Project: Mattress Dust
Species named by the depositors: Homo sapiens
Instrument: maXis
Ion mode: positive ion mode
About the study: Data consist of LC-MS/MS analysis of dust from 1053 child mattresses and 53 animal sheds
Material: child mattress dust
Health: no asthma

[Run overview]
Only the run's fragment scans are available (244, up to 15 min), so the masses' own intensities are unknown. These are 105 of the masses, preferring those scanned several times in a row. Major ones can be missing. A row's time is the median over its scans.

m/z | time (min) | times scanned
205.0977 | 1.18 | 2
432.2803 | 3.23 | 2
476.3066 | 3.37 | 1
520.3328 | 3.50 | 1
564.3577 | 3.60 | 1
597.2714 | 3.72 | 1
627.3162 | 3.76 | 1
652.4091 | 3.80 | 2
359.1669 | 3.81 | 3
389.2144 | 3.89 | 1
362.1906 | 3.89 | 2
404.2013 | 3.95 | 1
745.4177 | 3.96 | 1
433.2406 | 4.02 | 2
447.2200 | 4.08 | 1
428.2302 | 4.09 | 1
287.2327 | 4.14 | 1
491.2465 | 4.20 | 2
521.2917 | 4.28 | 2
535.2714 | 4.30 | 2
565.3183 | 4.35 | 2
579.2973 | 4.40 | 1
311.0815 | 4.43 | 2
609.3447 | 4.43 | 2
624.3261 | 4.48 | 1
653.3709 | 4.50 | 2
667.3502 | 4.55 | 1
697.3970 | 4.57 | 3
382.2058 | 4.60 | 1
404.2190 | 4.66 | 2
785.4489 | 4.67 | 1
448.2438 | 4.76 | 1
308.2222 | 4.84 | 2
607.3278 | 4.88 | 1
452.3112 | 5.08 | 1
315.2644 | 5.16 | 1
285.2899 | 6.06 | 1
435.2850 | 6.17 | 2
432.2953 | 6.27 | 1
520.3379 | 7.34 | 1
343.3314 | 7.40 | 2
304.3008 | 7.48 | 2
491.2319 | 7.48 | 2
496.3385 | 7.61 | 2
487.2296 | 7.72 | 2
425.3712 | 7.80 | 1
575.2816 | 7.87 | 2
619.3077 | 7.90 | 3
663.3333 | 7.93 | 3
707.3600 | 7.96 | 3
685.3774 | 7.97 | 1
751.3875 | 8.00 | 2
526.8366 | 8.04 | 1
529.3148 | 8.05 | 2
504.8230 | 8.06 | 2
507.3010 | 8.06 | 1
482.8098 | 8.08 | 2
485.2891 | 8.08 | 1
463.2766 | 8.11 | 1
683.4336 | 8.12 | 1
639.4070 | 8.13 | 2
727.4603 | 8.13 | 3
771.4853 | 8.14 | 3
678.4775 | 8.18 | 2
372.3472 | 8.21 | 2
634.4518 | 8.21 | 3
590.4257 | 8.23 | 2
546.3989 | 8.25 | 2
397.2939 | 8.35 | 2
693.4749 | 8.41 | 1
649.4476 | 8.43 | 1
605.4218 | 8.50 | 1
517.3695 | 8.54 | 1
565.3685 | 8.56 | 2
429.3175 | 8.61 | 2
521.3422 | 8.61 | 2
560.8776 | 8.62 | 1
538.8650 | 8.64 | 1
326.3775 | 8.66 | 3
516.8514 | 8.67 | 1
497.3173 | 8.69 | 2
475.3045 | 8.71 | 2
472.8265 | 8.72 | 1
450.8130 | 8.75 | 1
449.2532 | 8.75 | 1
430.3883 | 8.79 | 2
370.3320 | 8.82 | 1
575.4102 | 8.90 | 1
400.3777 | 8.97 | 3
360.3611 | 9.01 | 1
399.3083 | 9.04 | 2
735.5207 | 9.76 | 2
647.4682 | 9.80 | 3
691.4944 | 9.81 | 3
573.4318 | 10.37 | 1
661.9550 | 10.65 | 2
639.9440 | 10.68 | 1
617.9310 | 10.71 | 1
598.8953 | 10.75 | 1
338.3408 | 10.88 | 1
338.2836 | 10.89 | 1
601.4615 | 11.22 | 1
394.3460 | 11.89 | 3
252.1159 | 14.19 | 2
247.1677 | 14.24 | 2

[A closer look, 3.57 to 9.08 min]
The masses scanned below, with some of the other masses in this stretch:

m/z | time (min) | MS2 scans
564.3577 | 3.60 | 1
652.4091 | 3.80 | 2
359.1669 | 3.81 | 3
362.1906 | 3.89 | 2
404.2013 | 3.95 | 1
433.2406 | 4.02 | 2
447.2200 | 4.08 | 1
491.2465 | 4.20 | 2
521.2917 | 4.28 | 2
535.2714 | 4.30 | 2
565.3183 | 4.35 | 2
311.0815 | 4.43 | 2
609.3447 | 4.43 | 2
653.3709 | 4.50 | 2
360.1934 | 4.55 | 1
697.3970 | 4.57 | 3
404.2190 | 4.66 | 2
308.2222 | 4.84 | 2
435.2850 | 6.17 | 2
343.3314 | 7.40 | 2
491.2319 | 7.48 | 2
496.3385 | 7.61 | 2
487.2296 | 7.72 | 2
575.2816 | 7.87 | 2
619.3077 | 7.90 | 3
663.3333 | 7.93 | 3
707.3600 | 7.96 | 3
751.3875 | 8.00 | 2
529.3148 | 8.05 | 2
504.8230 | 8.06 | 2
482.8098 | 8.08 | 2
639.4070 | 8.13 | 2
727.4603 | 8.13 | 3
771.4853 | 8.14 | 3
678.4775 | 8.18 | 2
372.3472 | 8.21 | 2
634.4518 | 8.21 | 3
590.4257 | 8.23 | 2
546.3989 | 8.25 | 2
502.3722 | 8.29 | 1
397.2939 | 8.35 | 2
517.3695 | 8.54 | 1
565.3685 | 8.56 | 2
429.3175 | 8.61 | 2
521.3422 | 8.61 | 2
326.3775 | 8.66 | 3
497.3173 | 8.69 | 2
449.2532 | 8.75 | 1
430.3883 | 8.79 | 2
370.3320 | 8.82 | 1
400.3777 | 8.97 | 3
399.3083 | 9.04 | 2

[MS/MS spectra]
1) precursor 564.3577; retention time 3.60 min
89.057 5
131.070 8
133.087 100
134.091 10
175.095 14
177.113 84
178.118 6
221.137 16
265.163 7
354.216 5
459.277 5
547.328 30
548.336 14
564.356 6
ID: [M+NH4]+ of C24H50O13, probably dodecaethylene glycol, OCCOCCOCCOCCOCCOCCOCCOCCOCCOCCOCCOCCO. Confidence 0.88.
Assigned peaks:
- 131.070 C6H11O3+
- 133.087 C6H13O3+
- 175.095 C8H15O4+
- 177.113 C8H17O4+
- 221.137 C10H21O5+
- 265.163 C12H25O6+
- 459.277 C20H43O11+ (loss of C4H11NO2)
- 547.328 C24H51O13+ (loss of NH3)
- 564.356 precursor
Candidates for C24H50O13 [M+NH4]+, with the chance of each:
- dodecaethylene glycol, OCCOCCOCCOCCOCCOCCOCCOCCOCCOCCOCCOCCO, p=0.88
- something else, p=0.12

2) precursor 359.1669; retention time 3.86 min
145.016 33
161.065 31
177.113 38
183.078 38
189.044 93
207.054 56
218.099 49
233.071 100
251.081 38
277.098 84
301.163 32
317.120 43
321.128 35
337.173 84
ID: Tentative composition C15H28NaO8+. This scan alone may not settle the call.

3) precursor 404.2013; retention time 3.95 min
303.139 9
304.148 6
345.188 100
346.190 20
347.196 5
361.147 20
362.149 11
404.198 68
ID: Likely formula C17H32O9 ([M+Na]+, ion C17H32NaO9+). What was isolated is the M+1 isotope of that ion. Confidence 0.71.

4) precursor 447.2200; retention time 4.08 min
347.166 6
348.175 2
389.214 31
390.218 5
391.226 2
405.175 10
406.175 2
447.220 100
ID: Mass differences fit C3H6 to 405.175. Tentative formulas, best first: C25H35O5S+, score 0.21; C19H36NaO10+, score 0.15. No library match.

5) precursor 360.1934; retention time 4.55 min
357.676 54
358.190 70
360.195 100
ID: Tentative composition C19H26N3O4+. This scan alone may not settle the call.

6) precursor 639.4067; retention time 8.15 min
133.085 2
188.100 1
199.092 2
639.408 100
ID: Likely Nonoxynol-9, CCCCCCCCCc1ccc(OCCOCCOCCOCCOCCOCCOCCOCCOCCO)cc1 or a close isomer (C33H60O10, [M+Na]+). This scan alone may not settle the call. Confidence 0.76.
Assigned peaks:
- 133.085 C6H13O3+
- 199.092 C8H16NaO4+
- 639.408 precursor
Candidates for C33H60O10 [M+Na]+, with the chance of each:
- Nonoxynol-9, CCCCCCCCCc1ccc(OCCOCCOCCOCCOCCOCCOCCOCCOCCO)cc1, p=0.35
- CCCCCCCCCc1ccccc1OCCOCCOCCOCCOCCOCCOCCOCCOCCO, p=0.05
- something else, p=0.60

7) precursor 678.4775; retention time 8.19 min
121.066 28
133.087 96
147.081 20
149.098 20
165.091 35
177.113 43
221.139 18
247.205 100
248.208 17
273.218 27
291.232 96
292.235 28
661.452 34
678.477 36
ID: [M+NH4]+ of C35H64O11; a weak lead is CCCCCCCCCc1ccc(OCCOCCOCCOCCOCCOCCOCCOCCOCCOCCO)cc1 or something close to it. Confidence 0.50.
Assigned peaks:
- 121.066 C8H9O+
- 133.087 C6H13O3+
- 147.081 C10H11O+
- 165.091 C10H13O2+
- 177.113 C8H17O4+
- 221.139 C10H21O5+
- 247.205 C17H27O+
- 273.218 C19H29O+
- 291.232 C19H31O2+
- 661.452 C35H65O11+ (loss of NH3)
- 678.477 precursor
Candidates for C35H64O11 [M+NH4]+, with the chance of each:
- CCCCCCCCCc1ccc(OCCOCCOCCOCCOCCOCCOCCOCCOCCOCCO)cc1, p=0.27
- CCCCCCC(C)(C)c1ccc(OCCOCCOCCOCCOCCOCCOCCOCCOCCOCCO)cc1, p=0.16
- CC(C)CC(C)CC(C)c1ccc(OCCOCCOCCOCCOCCOCCOCCOCCOCCOCCO)cc1, p=0.04
- something else, p=0.53

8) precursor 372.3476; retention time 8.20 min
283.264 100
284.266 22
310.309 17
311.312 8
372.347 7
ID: Likely formula C22H45NO3 ([M+H]+, ion C22H46NO3+). Confidence 0.82.
Assigned peaks:
- 283.264 C18H35O2+ (loss of C4H11NO)
- 310.309 C20H40NO+ (loss of C2H6O2)
- 372.347 precursor
Candidates for C22H46NO3 [M]+, with the chance of each:
- 2-hexadecanoyloxyethyl-(2-hydroxyethyl)-dimethylazanium, CCCCCCCCCCCCCCCC(=O)OCC[N+](C)(C)CCO, p=0.11
- something else, p=0.89

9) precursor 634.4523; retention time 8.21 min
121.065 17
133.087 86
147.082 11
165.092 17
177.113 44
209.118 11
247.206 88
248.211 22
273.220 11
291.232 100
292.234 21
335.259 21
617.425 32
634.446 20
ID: Comes out with scan 6, and together they fit one molecule, C33H60O10, as [M+Na]+ there and [M+NH4]+ here. Tentatively Nonoxynol-9, CCCCCCCCCc1ccc(OCCOCCOCCOCCOCCOCCOCCOCCOCCO)cc1 (C33H60O10, [M+NH4]+). Confidence 0.53.
Assigned peaks:
- 121.065 C8H9O+
- 133.087 C6H13O3+
- 147.082 C10H11O+
- 165.092 C10H13O2+
- 177.113 C8H17O4+
- 209.118 C12H17O3+
- 247.206 C17H27O+
- 273.220 C19H29O+
- 291.232 C19H31O2+
- 335.259 C21H35O3+
- 617.425 C33H61O10+ (loss of NH3)
- 634.446 precursor
Candidates for C33H60O10 [M+NH4]+, with the chance of each:
- Nonoxynol-9, CCCCCCCCCc1ccc(OCCOCCOCCOCCOCCOCCOCCOCCOCCO)cc1, p=0.53
- CCC(C)CCC(CC)c1ccc(OCCOCCOCCOCCOCCOCCOCCOCCOCCO)cc1, p=0.07
- CCC(C)CC(C)(CC)c1ccc(OCCOCCOCCOCCOCCOCCOCCOCCOCCO)cc1, p=0.06
- CCCCCCC(C)(C)c1ccc(OCCOCCOCCOCCOCCOCCOCCOCCOCCO)cc1, p=0.05
- something else, p=0.29

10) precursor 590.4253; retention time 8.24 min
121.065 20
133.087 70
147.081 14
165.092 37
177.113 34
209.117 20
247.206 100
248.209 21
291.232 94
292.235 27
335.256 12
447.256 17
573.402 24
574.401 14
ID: [M+NH4]+ of C31H56O9; a weak lead is CCCCCCCCCc1ccc(OCCOCCOCCOCCOCCOCCOCCOCCO)cc1 or something close to it. Confidence 0.52.
Assigned peaks:
- 121.065 C8H9O+
- 147.081 C10H11O+
- 165.092 C10H13O2+
- 209.117 C12H17O3+
- 247.206 C17H27O+
- 291.232 C19H31O2+
- 447.256 C22H39O9+ (loss of C9H21N)
- 573.402 C31H57O9+ (loss of NH3)
- 574.401 C30H56NO9+ (loss of CH4)
Candidates for C31H56O9 [M+NH4]+, with the chance of each:
- CCCCCCC(C)(C)c1ccc(OCCOCCOCCOCCOCCOCCOCCOCCO)cc1, p=0.19
- CCCCCCCCCc1ccc(OCCOCCOCCOCCOCCOCCOCCOCCO)cc1, p=0.19
- something else, p=0.62

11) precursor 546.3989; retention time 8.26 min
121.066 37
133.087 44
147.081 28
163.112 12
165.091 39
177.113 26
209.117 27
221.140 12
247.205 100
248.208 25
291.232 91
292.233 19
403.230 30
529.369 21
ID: [M+NH4]+ of C29H52O8; a weak lead is CCCCCCCCCc1ccc(OCCOCCOCCOCCOCCOCCOCCO)cc1 or something close to it. Confidence 0.51.
Assigned peaks:
- 121.066 C8H9O+
- 147.081 C10H11O+
- 163.112 C11H15O+
- 165.091 C10H13O2+
- 209.117 C12H17O3+
- 247.205 C17H27O+
- 291.232 C19H31O2+
- 403.230 C20H35O8+ (loss of C9H21N)
- 529.369 C29H53O8+ (loss of NH3)
Candidates for C29H52O8 [M+NH4]+, with the chance of each:
- CCCCCCCCCc1ccc(OCCOCCOCCOCCOCCOCCOCCO)cc1, p=0.21
- CCCCCCC(C)(C)c1ccc(OCCOCCOCCOCCOCCOCCOCCO)cc1, p=0.17
- something else, p=0.62

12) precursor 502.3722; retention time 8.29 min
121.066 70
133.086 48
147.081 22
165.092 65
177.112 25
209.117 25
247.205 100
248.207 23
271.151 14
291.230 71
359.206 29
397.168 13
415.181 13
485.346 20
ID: [M+NH4]+ of C27H48O7; a weak lead is CCCCCCCCCc1ccc(OCCOCCOCCOCCOCCOCCO)cc1 or something close to it. Confidence 0.51.
Assigned peaks:
- 121.066 C8H9O+
- 147.081 C10H11O+
- 165.092 C10H13O2+
- 209.117 C12H17O3+
- 247.205 C17H27O+
- 271.151 C14H23O5+
- 359.206 C18H31O7+ (loss of C9H21N)
- 485.346 C27H49O7+ (loss of NH3)
Candidates for C27H48O7 [M+NH4]+, with the chance of each:
- CCCCCCCCCc1ccc(OCCOCCOCCOCCOCCOCCO)cc1, p=0.37
- CCCCCCC(C)(C)c1ccc(OCCOCCOCCOCCOCCOCCO)cc1, p=0.29
- CCC(C)CCC(CC)c1ccc(OCCOCCOCCOCCOCCOCCO)cc1, p=0.04
- something else, p=0.30

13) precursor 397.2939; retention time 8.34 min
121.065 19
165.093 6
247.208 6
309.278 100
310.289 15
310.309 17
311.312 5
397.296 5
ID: Tentative composition C23H41O5+. Confidence 0.65.
Assigned peaks:
- 121.065 C8H9O+
- 165.093 C10H13O2+
- 247.208 C17H27O+ (loss of C6H14O4)
- 309.278 C20H37O2+ (loss of C3H4O3)
- 397.296 precursor
Candidates for C23H40O5 [M+H]+, with the chance of each:
- nonoxynol 4, CCCCCCCCCc1ccc(OCCOCCOCCOCCO)cc1, p=0.50
- something else, p=0.50

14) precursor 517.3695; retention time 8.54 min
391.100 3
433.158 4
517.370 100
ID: Tentative composition C26H54NaO8+. This ion alone may not settle the call.

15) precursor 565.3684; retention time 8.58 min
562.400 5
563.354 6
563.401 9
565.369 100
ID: Tentative composition C30H54NaO8+. This scan alone may not settle the call.

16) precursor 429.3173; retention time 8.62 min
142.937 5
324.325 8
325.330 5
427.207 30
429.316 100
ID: Composition C22H46NaO6+; not identified further. This ion alone may not settle the call.

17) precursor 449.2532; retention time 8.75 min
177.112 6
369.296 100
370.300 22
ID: Likely 2-[2-(2-tetradecoxyethoxy)ethoxy]ethyl hydrogen sulfate, CCCCCCCCCCCCCCOCCOCCOCCOS(=O)(=O)O or a close isomer (C20H42O7S, [M+Na]+). Confidence 0.79.
Assigned peaks:
- 177.112 C8H17O4+
- 369.296 C20H42NaO4+ (loss of SO3)

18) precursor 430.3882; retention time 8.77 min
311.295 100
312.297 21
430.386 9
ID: [M]+ of C25H52NO4; a weak lead is bis(2-hydroxyethyl)-methyl-(2-octadecanoyloxyethyl)azanium, CCCCCCCCCCCCCCCCCC(=O)OCC[N+](C)(CCO)CCO or something close to it. Confidence 0.62.
Assigned peaks:
- 311.295 C20H39O2+ (loss of C5H13NO2)
- 430.386 precursor

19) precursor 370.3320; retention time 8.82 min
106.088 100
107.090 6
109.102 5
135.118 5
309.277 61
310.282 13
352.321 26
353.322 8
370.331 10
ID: Probably FA 18:1 amide of diethanolamine, C22H43NO3, as [M+H]+. Confidence 0.72.
Assigned peaks:
- 106.088 C4H12NO2+
- 109.102 C8H13+
- 135.118 C10H15+
- 309.277 C20H37O2+ (loss of C2H7NO)
- 352.321 C22H42NO2+ (loss of H2O)
- 370.331 precursor

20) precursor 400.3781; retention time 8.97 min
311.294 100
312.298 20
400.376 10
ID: [M]+ of C24H50NO3; a weak lead is 2-hydroxyethyl-dimethyl-(2-octadecanoyloxyethyl)azanium, CCCCCCCCCCCCCCCCCC(=O)OCC[N+](C)(C)CCO or something close to it. Confidence 0.59.
Assigned peaks:
- 311.294 C20H39O2+ (loss of C4H11NO)
- 400.376 precursor

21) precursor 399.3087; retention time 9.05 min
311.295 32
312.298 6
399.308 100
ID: [M+Na]+ of C21H44O5; a weak lead is 2-[2-[2-(2-tridecan-7-yloxyethoxy)ethoxy]ethoxy]ethanol, CCCCCCC(CCCCCC)OCCOCCOCCOCCO or something close to it. This ion alone may not settle the call. Confidence 0.52.
Assigned peaks:
- 311.295 C20H39O2+
- 399.308 precursor

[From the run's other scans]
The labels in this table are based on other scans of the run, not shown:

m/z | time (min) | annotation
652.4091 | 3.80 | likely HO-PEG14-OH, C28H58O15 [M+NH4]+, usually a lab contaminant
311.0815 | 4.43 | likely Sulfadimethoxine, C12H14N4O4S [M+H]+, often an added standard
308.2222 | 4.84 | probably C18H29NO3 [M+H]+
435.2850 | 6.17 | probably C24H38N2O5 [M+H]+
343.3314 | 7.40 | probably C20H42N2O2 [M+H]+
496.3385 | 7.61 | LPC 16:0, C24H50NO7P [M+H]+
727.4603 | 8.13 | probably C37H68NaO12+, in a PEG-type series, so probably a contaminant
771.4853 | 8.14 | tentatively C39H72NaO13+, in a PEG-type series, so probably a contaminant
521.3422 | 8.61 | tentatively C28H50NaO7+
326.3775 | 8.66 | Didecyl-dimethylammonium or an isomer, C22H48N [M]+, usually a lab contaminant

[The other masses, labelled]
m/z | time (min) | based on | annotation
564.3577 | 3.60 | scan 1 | likely dodecaethylene glycol, C24H50O13 [M+NH4]+, usually a lab contaminant
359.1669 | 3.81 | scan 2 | tentatively C15H28NaO8+, in a PEG-type series, so probably a contaminant
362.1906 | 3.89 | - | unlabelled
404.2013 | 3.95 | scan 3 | perhaps an isotope peak of C17H32NaO9+
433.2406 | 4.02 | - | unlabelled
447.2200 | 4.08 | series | likely a PEG-type polymer or detergent, in a series with steps of C2H4O
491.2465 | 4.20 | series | likely a PEG-type polymer or detergent, in a series with steps of C2H4O
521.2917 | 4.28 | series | likely a PEG-type polymer or detergent, in a series with steps of C2H4O
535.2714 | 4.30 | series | likely a PEG-type polymer or detergent, in a series with steps of C2H4O
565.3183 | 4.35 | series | likely a PEG-type polymer or detergent, in a series with steps of C2H4O
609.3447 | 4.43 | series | likely a PEG-type polymer or detergent, in a series with steps of C2H4O
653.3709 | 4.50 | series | likely a PEG-type polymer or detergent, in a series with steps of C2H4O
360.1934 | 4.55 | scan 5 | tentatively C19H26N3O4+
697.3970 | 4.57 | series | likely a PEG-type polymer or detergent, in a series with steps of C2H4O
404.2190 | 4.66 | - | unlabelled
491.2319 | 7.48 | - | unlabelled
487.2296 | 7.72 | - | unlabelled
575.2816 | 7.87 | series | likely a PEG-type polymer or detergent, in a series with steps of C2H4O
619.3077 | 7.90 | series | likely a PEG-type polymer or detergent, in a series with steps of C2H4O
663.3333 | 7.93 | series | likely a PEG-type polymer or detergent, in a series with steps of C2H4O
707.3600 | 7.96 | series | likely a PEG-type polymer or detergent, in a series with steps of C2H4O
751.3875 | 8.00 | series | likely a PEG-type polymer or detergent, in a series with steps of C2H4O
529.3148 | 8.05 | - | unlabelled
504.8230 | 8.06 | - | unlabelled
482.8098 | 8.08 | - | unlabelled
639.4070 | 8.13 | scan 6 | likely Nonoxynol-9 or an isomer, C33H60O10 [M+Na]+, usually a lab contaminant
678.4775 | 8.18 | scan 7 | tentatively CCCCCCCCCc1ccc(OCCOCCOCCOCCOCCOCCOCCOCCOCCOCCO)cc1 or an isomer, C35H64O11 [M+NH4]+, usually a lab contaminant
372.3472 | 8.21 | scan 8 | probably C22H45NO3 [M+H]+
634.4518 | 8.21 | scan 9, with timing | probably [M+NH4]+ of the molecule that gives 639.4070 (likely Nonoxynol-9 or an isomer), usually a lab contaminant
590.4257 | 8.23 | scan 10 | tentatively CCCCCCCCCc1ccc(OCCOCCOCCOCCOCCOCCOCCOCCO)cc1 or an isomer, C31H56O9 [M+NH4]+, usually a lab contaminant
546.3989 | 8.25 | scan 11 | tentatively CCCCCCCCCc1ccc(OCCOCCOCCOCCOCCOCCOCCO)cc1 or an isomer, C29H52O8 [M+NH4]+, usually a lab contaminant
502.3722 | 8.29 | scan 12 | tentatively CCCCCCCCCc1ccc(OCCOCCOCCOCCOCCOCCO)cc1 or an isomer, C27H48O7 [M+NH4]+, usually a lab contaminant
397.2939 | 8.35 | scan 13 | tentatively C23H41O5+
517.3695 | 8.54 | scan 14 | tentatively C26H54NaO8+
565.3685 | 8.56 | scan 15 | tentatively C30H54NaO8+
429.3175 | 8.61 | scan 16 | probably C22H46NaO6+
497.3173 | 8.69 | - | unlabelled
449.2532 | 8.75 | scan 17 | likely 2-[2-(2-tetradecoxyethoxy)ethoxy]ethyl hydrogen sulfate or an isomer, C20H42O7S [M+Na]+, usually a lab contaminant
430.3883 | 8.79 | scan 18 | tentatively bis(2-hydroxyethyl)-methyl-(2-octadecanoyloxyethyl)azanium or an isomer, C25H52NO4 [M]+, usually a lab contaminant
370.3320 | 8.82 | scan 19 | likely FA 18:1 amide of diethanolamine, C22H43NO3 [M+H]+, usually a lab contaminant
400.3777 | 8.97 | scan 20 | tentatively 2-hydroxyethyl-dimethyl-(2-octadecanoyloxyethyl)azanium or an isomer, C24H50NO3 [M]+, usually a lab contaminant
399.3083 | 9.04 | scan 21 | tentatively 2-[2-[2-(2-tridecan-7-yloxyethoxy)ethoxy]ethoxy]ethanol or an isomer, C21H44O5 [M+Na]+, usually a lab contaminant

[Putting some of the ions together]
- At 8.13 min, 2 masses probably come from one molecule, likely Nonoxynol-9 or an isomer (C33H60O10), usually a lab contaminant: 639.4070 [M+Na]+ and 634.4518 [M+NH4]+.